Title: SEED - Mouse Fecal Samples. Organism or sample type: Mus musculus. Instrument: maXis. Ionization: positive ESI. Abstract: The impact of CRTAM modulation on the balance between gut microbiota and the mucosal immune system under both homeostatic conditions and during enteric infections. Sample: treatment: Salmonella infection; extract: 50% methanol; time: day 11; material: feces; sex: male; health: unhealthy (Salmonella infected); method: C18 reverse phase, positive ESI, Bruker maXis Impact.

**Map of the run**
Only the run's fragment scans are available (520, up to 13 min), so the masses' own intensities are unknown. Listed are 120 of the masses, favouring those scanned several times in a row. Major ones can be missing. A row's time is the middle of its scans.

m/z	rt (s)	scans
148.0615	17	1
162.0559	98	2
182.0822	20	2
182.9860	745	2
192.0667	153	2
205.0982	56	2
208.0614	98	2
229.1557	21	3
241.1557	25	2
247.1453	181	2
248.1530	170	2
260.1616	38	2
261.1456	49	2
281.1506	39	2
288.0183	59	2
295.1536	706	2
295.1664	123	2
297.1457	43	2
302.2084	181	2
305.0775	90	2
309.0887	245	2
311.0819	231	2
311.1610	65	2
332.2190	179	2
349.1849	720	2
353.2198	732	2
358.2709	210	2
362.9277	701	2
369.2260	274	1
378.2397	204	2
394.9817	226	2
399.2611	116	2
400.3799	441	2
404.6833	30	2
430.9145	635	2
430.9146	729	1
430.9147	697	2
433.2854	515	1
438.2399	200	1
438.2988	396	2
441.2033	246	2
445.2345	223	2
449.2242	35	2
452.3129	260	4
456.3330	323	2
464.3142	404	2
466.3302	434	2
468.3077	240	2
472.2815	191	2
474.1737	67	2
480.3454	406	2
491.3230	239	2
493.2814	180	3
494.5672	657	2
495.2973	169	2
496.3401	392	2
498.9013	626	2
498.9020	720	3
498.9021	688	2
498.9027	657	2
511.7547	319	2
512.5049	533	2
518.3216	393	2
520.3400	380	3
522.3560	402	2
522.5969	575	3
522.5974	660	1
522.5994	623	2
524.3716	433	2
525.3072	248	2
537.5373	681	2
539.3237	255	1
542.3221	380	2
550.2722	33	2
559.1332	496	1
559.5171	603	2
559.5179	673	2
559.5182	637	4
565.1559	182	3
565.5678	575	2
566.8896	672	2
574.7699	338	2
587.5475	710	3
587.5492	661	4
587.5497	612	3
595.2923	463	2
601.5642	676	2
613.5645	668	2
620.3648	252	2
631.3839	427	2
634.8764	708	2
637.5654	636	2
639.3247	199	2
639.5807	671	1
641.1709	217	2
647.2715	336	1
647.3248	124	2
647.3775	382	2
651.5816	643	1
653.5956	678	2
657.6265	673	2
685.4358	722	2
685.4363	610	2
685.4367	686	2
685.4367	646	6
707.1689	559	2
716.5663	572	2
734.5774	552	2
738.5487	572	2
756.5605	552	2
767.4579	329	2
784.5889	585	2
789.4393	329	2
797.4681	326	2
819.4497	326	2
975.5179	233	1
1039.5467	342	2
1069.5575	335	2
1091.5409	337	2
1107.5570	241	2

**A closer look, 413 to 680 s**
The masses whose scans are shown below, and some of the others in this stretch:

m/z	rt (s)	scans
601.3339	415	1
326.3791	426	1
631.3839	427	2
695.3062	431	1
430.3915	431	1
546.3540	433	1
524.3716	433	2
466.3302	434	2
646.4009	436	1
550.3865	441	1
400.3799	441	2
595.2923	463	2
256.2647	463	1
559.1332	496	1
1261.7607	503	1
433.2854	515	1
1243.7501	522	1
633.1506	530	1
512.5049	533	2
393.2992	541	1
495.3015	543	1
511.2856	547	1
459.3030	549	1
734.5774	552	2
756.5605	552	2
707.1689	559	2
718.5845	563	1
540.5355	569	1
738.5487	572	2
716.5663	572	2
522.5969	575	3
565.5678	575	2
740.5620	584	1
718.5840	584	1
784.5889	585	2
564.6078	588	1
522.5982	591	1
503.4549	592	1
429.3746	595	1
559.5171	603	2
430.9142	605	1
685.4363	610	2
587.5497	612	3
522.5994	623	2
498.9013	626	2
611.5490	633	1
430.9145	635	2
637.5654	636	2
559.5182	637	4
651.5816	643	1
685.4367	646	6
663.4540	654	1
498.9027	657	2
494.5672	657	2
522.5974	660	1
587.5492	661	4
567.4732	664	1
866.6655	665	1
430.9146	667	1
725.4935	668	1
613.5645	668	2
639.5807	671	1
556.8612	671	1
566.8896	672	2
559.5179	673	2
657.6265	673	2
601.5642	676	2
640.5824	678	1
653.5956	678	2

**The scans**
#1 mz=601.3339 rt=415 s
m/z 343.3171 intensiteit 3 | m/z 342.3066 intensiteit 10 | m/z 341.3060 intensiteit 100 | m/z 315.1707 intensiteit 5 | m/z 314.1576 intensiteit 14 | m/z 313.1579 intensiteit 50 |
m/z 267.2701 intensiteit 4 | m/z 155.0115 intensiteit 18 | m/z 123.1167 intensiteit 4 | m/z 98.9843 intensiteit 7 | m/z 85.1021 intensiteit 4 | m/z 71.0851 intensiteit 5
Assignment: Probably LPI 18:0, C27H53O12P, as [M+H]+. (p = 0.73).
Peak formulas, by exact mass:
  71.0851 = C5H11+
  85.1021 = C6H13+
  98.9843 = H4O4P+
  123.1167 = C9H15+
  155.0115 = C3H8O5P+
  267.2701 = C18H35O+
  313.1579 = C16H26O4P+
  341.3060 = C21H41O3+

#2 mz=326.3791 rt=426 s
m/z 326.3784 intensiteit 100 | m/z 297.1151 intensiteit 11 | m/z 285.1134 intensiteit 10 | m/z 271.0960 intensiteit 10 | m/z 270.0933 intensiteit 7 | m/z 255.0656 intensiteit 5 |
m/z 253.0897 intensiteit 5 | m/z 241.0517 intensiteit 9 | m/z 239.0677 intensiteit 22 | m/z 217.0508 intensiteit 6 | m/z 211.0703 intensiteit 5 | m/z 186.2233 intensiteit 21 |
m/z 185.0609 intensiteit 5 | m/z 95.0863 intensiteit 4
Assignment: The ion is C22H48N+.

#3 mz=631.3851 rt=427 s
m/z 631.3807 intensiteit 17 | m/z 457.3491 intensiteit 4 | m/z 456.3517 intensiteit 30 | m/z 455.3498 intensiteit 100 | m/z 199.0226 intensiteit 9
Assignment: Ion C34H56NaO9+, likely [M+Na]+ of C34H56O9; structure open. (p = 0.84).
Peak formulas, by exact mass:
  199.0226 = C6H8NaO6+
  455.3498 = C28H48NaO3+ (C6H8O6 lost)
  631.3807 = C34H56NaO9+ precursor

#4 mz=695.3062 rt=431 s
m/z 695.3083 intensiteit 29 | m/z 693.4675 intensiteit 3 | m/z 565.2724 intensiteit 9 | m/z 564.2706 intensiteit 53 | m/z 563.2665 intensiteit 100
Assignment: Ion C39H43N4O8+, likely [M+H]+ of C39H42N4O8; structure open. A better scan would help confirm this. (p = 0.73).
Possible structures for C39H42N4O8 [M+H]+ (probability):
  C=Cc1c(C)c2cc3[nH]c(cc4nc(cc5nc(cc1[nH]2)C(C)=C5CCC(=O)OC1OC(CO)C(O)C1O)C(CCC(=O)O)=C4C)c(C)c3C=C (29%)
  none of these (71%)

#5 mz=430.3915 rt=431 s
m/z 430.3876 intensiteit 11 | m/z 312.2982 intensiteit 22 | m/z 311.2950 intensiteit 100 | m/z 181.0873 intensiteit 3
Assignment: Tentatively bis(2-hydroxyethyl)-methyl-(2-octadecanoyloxyethyl)azanium, CCCCCCCCCCCCCCCCCC(=O)OCC[N+](C)(CCO)CCO or a related isomer (C25H52NO4, [M]+). A better scan would help confirm this. (p = 0.56).
Peak formulas, by exact mass:
  311.2950 = C20H39O2+ (C5H13NO2 lost)
  430.3876 = C25H52NO4+ precursor

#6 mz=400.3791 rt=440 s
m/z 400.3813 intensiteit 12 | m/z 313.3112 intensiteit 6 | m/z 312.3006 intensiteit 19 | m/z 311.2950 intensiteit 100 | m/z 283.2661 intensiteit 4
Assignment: Tentatively 2-hydroxyethyl-dimethyl-(2-octadecanoyloxyethyl)azanium, CCCCCCCCCCCCCCCCCC(=O)OCC[N+](C)(C)CCO or a related isomer (C24H50NO3, [M]+). (p = 0.59).
Peak formulas, by exact mass:
  311.2950 = C20H39O2+ (C4H11NO lost)
  313.3112 = C20H41O2+ (C4H9NO lost)
  400.3813 = C24H50NO3+ precursor

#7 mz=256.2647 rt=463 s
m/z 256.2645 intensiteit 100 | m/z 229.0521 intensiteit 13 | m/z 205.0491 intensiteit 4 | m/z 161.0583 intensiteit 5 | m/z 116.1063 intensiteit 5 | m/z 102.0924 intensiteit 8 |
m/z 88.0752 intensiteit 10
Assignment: Tentative composition C16H34NO+.

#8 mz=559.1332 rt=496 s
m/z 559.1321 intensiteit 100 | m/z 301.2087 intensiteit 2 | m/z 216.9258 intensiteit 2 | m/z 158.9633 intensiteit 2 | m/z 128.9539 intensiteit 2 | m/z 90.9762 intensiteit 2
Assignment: Reads as siloxane background ion. A better scan would help confirm this. (p = 0.93)

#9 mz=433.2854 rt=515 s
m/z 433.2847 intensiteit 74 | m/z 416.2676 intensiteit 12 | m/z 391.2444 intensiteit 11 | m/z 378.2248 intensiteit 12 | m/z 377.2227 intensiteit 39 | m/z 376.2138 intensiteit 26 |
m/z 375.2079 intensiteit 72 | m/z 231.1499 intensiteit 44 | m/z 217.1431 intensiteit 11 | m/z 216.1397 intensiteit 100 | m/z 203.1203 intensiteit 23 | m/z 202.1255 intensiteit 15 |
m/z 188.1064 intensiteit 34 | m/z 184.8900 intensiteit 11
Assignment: [M+H]+ of C28H36N2O2, probably CCOc1ccc2c(c1)C(C)=CC(C)(C)N2c1cc(OCC)cc2c1NC(C)(C)C=C2C. (p = 0.71). Likely class: Quinolines and derivatives.
Possible structures for C28H36N2O2 [M+H]+ (probability):
  CCOc1ccc2c(c1)C(C)=CC(C)(C)N2c1cc(OCC)cc2c1NC(C)(C)C=C2C (71%)
  none of these (29%)
Peak formulas, by exact mass:
  202.1255 = C13H16NO+
  203.1203 = C12H15N2O+
  216.1397 = C14H18NO+
  231.1499 = C14H19N2O+
  375.2079 = C24H27N2O2+ (C4H10 lost)
  377.2227 = C24H29N2O2+ (C4H8 lost)
  433.2847 = C28H37N2O2+ precursor

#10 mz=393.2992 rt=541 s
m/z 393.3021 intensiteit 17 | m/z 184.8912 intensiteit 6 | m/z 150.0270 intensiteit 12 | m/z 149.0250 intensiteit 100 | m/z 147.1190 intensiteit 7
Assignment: The ion is C22H42NaO4+. A better scan would help confirm this. Some main peaks are unassigned, so the spectrum may be mixed.

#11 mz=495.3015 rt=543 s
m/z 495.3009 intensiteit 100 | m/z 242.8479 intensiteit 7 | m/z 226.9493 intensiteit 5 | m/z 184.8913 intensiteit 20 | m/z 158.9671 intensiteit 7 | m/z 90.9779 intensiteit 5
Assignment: Tentative composition C33H39N2O2+. A better scan would help confirm this.

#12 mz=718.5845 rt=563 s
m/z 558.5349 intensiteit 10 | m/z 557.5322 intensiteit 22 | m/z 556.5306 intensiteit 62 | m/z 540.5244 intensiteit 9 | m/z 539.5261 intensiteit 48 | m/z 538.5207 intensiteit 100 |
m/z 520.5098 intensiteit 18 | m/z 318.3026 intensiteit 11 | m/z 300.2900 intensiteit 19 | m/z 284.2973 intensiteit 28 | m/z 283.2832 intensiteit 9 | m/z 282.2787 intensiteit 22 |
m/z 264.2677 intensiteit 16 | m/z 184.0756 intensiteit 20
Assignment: Probably HexCer 34:0;O3, C40H79NO9, as [M+H]+. (p = 0.74).
Peak formulas, by exact mass:
  184.0756 = C12H10NO+
  282.2787 = C18H36NO+
  284.2973 = C18H38NO+
  300.2900 = C18H38NO2+
  318.3026 = C18H40NO3+
  520.5098 = C34H66NO2+ (C6H14O7 lost)
  538.5207 = C34H68NO3+ (C6H12O6 lost)
  556.5306 = C34H70NO4+ (C6H10O5 lost)

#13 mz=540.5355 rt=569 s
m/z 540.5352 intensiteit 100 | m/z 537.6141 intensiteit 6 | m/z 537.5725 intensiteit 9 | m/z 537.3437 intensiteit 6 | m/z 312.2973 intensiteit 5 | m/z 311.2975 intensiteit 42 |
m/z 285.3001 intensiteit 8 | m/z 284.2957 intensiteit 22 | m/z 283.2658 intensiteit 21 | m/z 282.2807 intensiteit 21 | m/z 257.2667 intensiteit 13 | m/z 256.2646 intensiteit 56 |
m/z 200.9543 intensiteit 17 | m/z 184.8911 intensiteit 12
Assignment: The ion is C34H70NO3+. A better scan would help confirm this. (p = 0.90).
Peak formulas, by exact mass:
  256.2646 = C16H34NO+
  282.2807 = C18H36NO+
  283.2658 = C18H35O2+
  284.2957 = C18H38NO+
  311.2975 = C20H39O2+
  540.5352 = C34H70NO3+ precursor

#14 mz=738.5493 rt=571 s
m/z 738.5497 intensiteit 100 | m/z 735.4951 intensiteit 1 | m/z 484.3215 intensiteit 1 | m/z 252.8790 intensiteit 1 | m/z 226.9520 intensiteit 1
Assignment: Tentative composition C40H77NNaO9+. A better scan would help confirm this.

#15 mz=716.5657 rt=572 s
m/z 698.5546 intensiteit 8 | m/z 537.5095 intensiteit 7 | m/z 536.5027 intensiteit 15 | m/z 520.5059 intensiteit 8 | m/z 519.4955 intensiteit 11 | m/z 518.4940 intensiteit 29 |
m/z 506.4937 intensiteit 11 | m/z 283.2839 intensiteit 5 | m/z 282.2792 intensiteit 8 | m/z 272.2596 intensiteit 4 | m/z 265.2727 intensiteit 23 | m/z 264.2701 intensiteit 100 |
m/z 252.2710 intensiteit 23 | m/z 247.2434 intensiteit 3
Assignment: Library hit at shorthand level: HexCer 34:1;O3 | C40H77NO9 | [M+H]+. Compound class: hexosylceramide.
Peak formulas, by exact mass:
  247.2434 = C18H31+
  252.2710 = C17H34N+
  264.2701 = C18H34N+
  272.2596 = C16H34NO2+
  282.2792 = C18H36NO+
  506.4937 = C33H64NO2+
  536.5027 = C34H66NO3+ (C6H12O6 lost)

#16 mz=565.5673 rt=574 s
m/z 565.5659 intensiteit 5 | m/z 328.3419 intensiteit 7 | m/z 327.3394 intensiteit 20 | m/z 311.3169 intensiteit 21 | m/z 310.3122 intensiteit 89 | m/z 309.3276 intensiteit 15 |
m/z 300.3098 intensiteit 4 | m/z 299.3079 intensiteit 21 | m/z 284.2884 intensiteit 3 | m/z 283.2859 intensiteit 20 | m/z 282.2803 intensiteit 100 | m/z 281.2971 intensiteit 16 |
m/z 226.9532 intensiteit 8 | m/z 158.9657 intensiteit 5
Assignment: Likely N-[2-(hexadecanoylamino)ethyl]octadecanamide, CCCCCCCCCCCCCCCCCC(=O)NCCNC(=O)CCCCCCCCCCCCCCC or a close isomer (C36H72N2O2, [M+H]+). (p = 0.73). Likely class: Fatty Acyls.
Peak formulas, by exact mass:
  281.2971 = C18H37N2+
  282.2803 = C18H36NO+
  299.3079 = C18H39N2O+
  309.3276 = C20H41N2+
  310.3122 = C20H40NO+
  327.3394 = C20H43N2O+
  565.5659 = C36H73N2O2+ precursor

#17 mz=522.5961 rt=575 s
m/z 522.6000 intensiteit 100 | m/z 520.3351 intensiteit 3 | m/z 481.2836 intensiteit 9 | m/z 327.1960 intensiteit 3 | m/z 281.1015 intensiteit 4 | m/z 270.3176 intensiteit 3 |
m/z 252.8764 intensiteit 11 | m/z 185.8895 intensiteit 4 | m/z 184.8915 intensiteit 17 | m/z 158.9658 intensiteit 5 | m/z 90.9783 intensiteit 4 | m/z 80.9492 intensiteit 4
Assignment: Reads as inorganic or metal-containing ion. (p = 0.80)

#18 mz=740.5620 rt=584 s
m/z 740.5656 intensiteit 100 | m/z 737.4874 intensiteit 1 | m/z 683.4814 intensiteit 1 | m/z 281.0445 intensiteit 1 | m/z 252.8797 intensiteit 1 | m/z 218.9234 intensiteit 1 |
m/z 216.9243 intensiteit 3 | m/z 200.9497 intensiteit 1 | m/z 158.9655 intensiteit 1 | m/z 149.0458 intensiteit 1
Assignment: The ion is C40H79NNaO9+. Another ion of the same compound would help confirm this.

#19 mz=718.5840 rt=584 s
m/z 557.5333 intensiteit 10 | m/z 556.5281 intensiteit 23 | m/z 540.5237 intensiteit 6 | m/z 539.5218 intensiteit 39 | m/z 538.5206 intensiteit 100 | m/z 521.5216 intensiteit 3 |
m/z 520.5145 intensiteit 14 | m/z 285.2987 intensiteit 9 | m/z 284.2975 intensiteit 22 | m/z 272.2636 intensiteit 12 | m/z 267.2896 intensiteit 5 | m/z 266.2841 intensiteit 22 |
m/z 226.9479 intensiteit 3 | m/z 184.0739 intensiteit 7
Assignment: Probably HexCer 34:0;O3, C40H79NO9, as [M+H]+. (p = 0.77).
Peak formulas, by exact mass:
  266.2841 = C18H36N+
  284.2975 = C18H38NO+
  520.5145 = C34H66NO2+ (C6H14O7 lost)
  538.5206 = C34H68NO3+ (C6H12O6 lost)

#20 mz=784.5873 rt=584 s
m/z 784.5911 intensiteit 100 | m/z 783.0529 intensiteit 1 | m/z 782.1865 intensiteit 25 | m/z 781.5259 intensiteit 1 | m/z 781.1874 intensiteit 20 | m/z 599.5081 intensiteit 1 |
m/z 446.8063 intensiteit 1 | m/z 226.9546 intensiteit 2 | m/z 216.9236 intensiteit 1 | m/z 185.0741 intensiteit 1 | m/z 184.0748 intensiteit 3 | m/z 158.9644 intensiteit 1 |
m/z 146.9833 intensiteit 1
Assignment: Tentative composition C44H83NO8P+.

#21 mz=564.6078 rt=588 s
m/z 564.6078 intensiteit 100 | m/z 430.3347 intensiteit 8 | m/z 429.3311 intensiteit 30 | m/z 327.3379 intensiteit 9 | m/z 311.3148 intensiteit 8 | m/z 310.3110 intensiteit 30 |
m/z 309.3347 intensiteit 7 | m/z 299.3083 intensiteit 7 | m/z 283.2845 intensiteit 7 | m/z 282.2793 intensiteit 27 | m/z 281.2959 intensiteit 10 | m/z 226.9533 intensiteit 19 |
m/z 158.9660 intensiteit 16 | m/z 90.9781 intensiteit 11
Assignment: Tentative composition C38H78NO+.

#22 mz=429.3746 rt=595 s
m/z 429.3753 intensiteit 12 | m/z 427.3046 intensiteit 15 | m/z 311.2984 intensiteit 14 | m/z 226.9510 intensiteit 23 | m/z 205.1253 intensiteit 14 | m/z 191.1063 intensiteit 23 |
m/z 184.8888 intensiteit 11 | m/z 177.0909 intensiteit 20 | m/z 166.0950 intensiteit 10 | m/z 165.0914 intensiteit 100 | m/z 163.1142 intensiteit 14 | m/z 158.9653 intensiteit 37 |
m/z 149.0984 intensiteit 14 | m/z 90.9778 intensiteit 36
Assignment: Ion C29H49O2+, likely [M+H]+ of C29H48O2; structure open. (p = 0.74). Likely class: Prenol lipids.
Possible structures (probability):
  Cc1c(C)c2c(c(C)c1O)CCC(C)(C=CCC(C)CCCC(C)CCCC(C)C)O2 as [M+H]+ (13%)
  Cc1c(C)c2c(c(C)c1O)CCC(C)(CCCC(C)CCCC(C)CCCC(C)(C)O)O2 as [M+H-H2O]+ (7%)
  13-hydroxy-alpha-tocopherol, Cc1c(C)c2c(c(C)c1O)CCC(C)(CCCC(C)CCCC(C)CCCC(C)CO)O2 as [M+H-H2O]+ (4%)
  none of these (76%)
Peak formulas, by exact mass:
  149.0984 = C10H13O+
  163.1142 = C11H15O+
  165.0914 = C10H13O2+
  177.0909 = C11H13O2+
  191.1063 = C12H15O2+
  205.1253 = C13H17O2+
  311.2984 = C20H39O2+ (C9H10 lost)
  429.3753 = C29H49O2+ precursor

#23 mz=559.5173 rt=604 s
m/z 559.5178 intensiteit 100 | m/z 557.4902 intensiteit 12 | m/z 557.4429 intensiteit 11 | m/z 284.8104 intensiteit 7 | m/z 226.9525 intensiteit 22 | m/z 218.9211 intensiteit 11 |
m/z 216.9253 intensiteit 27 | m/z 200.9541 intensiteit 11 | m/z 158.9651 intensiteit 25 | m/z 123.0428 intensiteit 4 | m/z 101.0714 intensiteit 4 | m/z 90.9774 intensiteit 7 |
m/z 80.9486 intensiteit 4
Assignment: Reads as inorganic or metal-containing ion. (p = 0.80)

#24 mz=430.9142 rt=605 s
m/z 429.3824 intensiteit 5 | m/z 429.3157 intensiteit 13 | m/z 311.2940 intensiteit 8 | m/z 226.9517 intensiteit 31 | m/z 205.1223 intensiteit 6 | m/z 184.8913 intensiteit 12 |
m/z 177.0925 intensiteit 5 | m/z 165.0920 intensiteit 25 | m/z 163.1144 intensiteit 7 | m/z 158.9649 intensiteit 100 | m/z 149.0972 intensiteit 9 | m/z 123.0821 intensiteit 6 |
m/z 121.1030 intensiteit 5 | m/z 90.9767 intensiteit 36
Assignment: Reads as salt cluster ion. (p = 0.80)

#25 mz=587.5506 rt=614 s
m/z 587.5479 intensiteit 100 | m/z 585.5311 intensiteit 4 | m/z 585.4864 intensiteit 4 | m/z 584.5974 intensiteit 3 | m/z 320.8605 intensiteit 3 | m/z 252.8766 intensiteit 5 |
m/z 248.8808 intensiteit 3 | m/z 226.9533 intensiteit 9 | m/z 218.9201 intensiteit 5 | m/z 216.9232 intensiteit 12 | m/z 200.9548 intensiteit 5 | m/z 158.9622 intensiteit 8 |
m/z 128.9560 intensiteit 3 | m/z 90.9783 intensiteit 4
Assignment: Reads as inorganic or metal-containing ion. (p = 0.80)

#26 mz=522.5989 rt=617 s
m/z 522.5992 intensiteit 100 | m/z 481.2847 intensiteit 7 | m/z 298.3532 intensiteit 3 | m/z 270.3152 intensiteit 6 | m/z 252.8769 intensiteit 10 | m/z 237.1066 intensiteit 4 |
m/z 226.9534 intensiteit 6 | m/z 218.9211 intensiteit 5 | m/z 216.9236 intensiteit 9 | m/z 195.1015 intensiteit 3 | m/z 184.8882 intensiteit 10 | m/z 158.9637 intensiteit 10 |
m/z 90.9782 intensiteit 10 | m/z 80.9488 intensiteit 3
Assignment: Reads as inorganic or metal-containing ion. (p = 0.80)

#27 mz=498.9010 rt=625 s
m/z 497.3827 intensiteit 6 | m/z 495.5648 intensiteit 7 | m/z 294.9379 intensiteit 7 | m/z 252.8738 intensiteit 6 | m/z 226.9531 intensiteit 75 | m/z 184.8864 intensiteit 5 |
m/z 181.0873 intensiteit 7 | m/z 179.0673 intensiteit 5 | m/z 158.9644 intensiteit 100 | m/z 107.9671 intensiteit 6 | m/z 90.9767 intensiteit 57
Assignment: Reads as salt cluster ion. (p = 0.96)

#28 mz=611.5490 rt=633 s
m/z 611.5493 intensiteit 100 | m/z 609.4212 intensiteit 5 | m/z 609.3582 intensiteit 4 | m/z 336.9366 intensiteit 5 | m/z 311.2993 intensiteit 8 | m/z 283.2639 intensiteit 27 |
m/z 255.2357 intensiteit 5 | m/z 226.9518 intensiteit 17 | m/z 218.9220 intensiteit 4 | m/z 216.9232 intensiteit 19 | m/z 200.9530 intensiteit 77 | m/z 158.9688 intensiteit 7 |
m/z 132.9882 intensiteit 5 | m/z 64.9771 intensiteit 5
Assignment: Reads as inorganic or metal-containing ion. (p = 0.80)

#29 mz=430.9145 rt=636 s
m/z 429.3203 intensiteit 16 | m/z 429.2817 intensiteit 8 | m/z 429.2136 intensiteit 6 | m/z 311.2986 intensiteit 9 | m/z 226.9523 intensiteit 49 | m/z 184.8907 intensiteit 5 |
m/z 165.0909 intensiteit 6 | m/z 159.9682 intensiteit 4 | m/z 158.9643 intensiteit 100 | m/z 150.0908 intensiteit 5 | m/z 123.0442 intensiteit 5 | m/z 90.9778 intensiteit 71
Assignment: Reads as salt cluster ion. (p = 0.80)

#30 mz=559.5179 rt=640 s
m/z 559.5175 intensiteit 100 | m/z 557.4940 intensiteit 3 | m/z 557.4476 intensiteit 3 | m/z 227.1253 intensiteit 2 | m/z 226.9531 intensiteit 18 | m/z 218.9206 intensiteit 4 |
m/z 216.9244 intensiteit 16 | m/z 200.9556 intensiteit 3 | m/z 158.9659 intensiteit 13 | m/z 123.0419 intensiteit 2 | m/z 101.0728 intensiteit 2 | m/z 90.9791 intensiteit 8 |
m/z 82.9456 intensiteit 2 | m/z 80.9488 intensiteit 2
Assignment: Reads as inorganic or metal-containing ion. (p = 0.80)

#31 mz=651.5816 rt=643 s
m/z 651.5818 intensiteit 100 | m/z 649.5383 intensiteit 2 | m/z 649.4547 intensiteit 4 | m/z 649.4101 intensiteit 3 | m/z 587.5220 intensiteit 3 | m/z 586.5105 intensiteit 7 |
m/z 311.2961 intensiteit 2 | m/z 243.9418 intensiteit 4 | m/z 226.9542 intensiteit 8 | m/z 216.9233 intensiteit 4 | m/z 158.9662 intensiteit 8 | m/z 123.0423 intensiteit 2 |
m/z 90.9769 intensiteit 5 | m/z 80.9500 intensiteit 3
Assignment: Reads as inorganic or metal-containing ion. A better scan would help confirm this. (p = 0.78)

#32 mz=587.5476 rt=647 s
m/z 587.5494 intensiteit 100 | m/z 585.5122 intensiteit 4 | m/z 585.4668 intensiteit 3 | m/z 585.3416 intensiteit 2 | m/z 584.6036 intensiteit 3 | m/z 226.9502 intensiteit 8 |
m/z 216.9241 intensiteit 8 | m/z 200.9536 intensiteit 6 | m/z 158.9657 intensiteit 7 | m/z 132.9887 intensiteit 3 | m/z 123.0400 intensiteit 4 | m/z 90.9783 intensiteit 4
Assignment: Reads as inorganic or metal-containing ion. (p = 0.80)

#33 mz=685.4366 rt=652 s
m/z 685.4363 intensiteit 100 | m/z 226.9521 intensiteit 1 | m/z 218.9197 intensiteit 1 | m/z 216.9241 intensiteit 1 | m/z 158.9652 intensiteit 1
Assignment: The ion is C42H63NaO4P+. Another ion of the same compound would help confirm this.

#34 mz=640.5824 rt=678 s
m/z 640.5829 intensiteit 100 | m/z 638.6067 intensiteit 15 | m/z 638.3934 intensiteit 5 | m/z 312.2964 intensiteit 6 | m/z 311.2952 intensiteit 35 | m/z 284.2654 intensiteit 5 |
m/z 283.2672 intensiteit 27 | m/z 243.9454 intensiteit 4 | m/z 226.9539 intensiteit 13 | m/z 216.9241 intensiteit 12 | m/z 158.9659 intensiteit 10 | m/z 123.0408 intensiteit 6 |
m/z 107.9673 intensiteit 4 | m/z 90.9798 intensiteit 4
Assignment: The ion is C39H78NO5+. A better scan would help confirm this.

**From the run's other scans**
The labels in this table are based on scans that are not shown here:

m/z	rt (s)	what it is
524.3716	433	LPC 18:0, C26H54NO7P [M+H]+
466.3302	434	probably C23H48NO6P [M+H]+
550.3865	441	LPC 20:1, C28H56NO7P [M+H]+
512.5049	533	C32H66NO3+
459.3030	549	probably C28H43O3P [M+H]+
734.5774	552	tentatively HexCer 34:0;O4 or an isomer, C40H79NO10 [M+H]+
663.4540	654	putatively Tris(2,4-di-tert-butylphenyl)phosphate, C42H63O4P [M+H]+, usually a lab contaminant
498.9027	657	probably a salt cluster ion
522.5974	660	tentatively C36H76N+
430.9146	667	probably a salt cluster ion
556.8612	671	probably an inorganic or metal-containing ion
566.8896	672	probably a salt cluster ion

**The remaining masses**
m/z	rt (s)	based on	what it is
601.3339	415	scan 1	likely LPI 18:0, C27H53O12P [M+H]+
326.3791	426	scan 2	probably C22H48N+
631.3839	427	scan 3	probably C34H56O9 [M+Na]+
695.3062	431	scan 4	probably C39H42N4O8 [M+H]+
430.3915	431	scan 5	tentatively bis(2-hydroxyethyl)-methyl-(2-octadecanoyloxyethyl)azanium or an isomer, C25H52NO4 [M]+, usually a lab contaminant
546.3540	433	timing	probably [M+Na]+ of the molecule that gives 524.3716 (LPC 18:0)
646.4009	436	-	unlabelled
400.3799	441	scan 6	tentatively 2-hydroxyethyl-dimethyl-(2-octadecanoyloxyethyl)azanium or an isomer, C24H50NO3 [M]+, usually a lab contaminant
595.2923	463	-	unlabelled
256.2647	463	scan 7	tentatively C16H34NO+
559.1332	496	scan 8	probably a siloxane background ion
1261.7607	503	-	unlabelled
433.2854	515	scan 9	likely CCOc1ccc2c(c1)C(C)=CC(C)(C)N2c1cc(OCC)cc2c1NC(C)(C)C=C2C, C28H36N2O2 [M+H]+, usually a lab contaminant
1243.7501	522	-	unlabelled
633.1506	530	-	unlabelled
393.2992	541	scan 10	probably C22H42NaO4+ (the spectrum may be mixed)
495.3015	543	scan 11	tentatively C33H39N2O2+
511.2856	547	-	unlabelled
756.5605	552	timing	probably [M+Na]+ of the molecule that gives 734.5774 (tentatively HexCer 34:0;O4 or an isomer)
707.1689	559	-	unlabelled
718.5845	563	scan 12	likely HexCer 34:0;O3, C40H79NO9 [M+H]+
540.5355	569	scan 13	probably C34H70NO3+
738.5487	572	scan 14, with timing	probably [M+Na]+ of the molecule that gives 716.5663 (putatively HexCer 34:1;O3)
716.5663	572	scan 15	putatively HexCer 34:1;O3, C40H77NO9 [M+H]+
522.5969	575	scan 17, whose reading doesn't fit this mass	unlabelled
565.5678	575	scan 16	likely N-[2-(hexadecanoylamino)ethyl]octadecanamide or an isomer, C36H72N2O2 [M+H]+, usually a lab contaminant
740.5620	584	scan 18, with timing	probably [M+Na]+ of the molecule that gives 718.5840 (likely HexCer 34:0;O3)
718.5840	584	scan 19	likely HexCer 34:0;O3, C40H79NO9 [M+H]+
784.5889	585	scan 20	tentatively C44H83NO8P+
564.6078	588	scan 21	tentatively C38H78NO+
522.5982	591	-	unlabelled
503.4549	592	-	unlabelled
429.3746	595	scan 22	probably C29H48O2 [M+H]+
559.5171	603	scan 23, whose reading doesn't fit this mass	unlabelled
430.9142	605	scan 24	probably a salt cluster ion
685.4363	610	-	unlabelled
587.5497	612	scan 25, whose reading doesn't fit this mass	unlabelled
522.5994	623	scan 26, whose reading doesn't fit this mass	unlabelled
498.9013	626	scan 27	probably a salt cluster ion
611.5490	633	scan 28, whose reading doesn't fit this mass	unlabelled
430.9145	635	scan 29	probably a salt cluster ion
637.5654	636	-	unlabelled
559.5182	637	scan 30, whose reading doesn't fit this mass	unlabelled
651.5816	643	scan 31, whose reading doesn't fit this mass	unlabelled
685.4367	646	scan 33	probably C42H63NaO4P+
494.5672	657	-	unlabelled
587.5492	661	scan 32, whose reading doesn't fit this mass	unlabelled
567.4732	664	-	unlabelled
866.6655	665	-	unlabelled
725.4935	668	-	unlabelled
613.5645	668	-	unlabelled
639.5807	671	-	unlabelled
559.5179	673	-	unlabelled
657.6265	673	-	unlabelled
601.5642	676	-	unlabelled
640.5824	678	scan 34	probably C39H78NO5+
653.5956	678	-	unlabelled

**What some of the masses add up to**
- At 433 s, 2 masses probably come from one molecule, LPC 18:0 (C26H54NO7P): 524.3716 [M+H]+ and 546.3540 [M+Na]+.
- At 552 s, 2 masses probably come from one molecule, tentatively HexCer 34:0;O4 or an isomer (C40H79NO10): 734.5774 [M+H]+ and 756.5605 [M+Na]+.
- At 572 s, 2 masses probably come from one molecule, putatively HexCer 34:1;O3 (C40H77NO9): 716.5663 [M+H]+ and 738.5487 [M+Na]+.
- At 584 s, 2 masses probably come from one molecule, likely HexCer 34:0;O3 (C40H79NO9): 718.5840 [M+H]+ and 740.5620 [M+Na]+.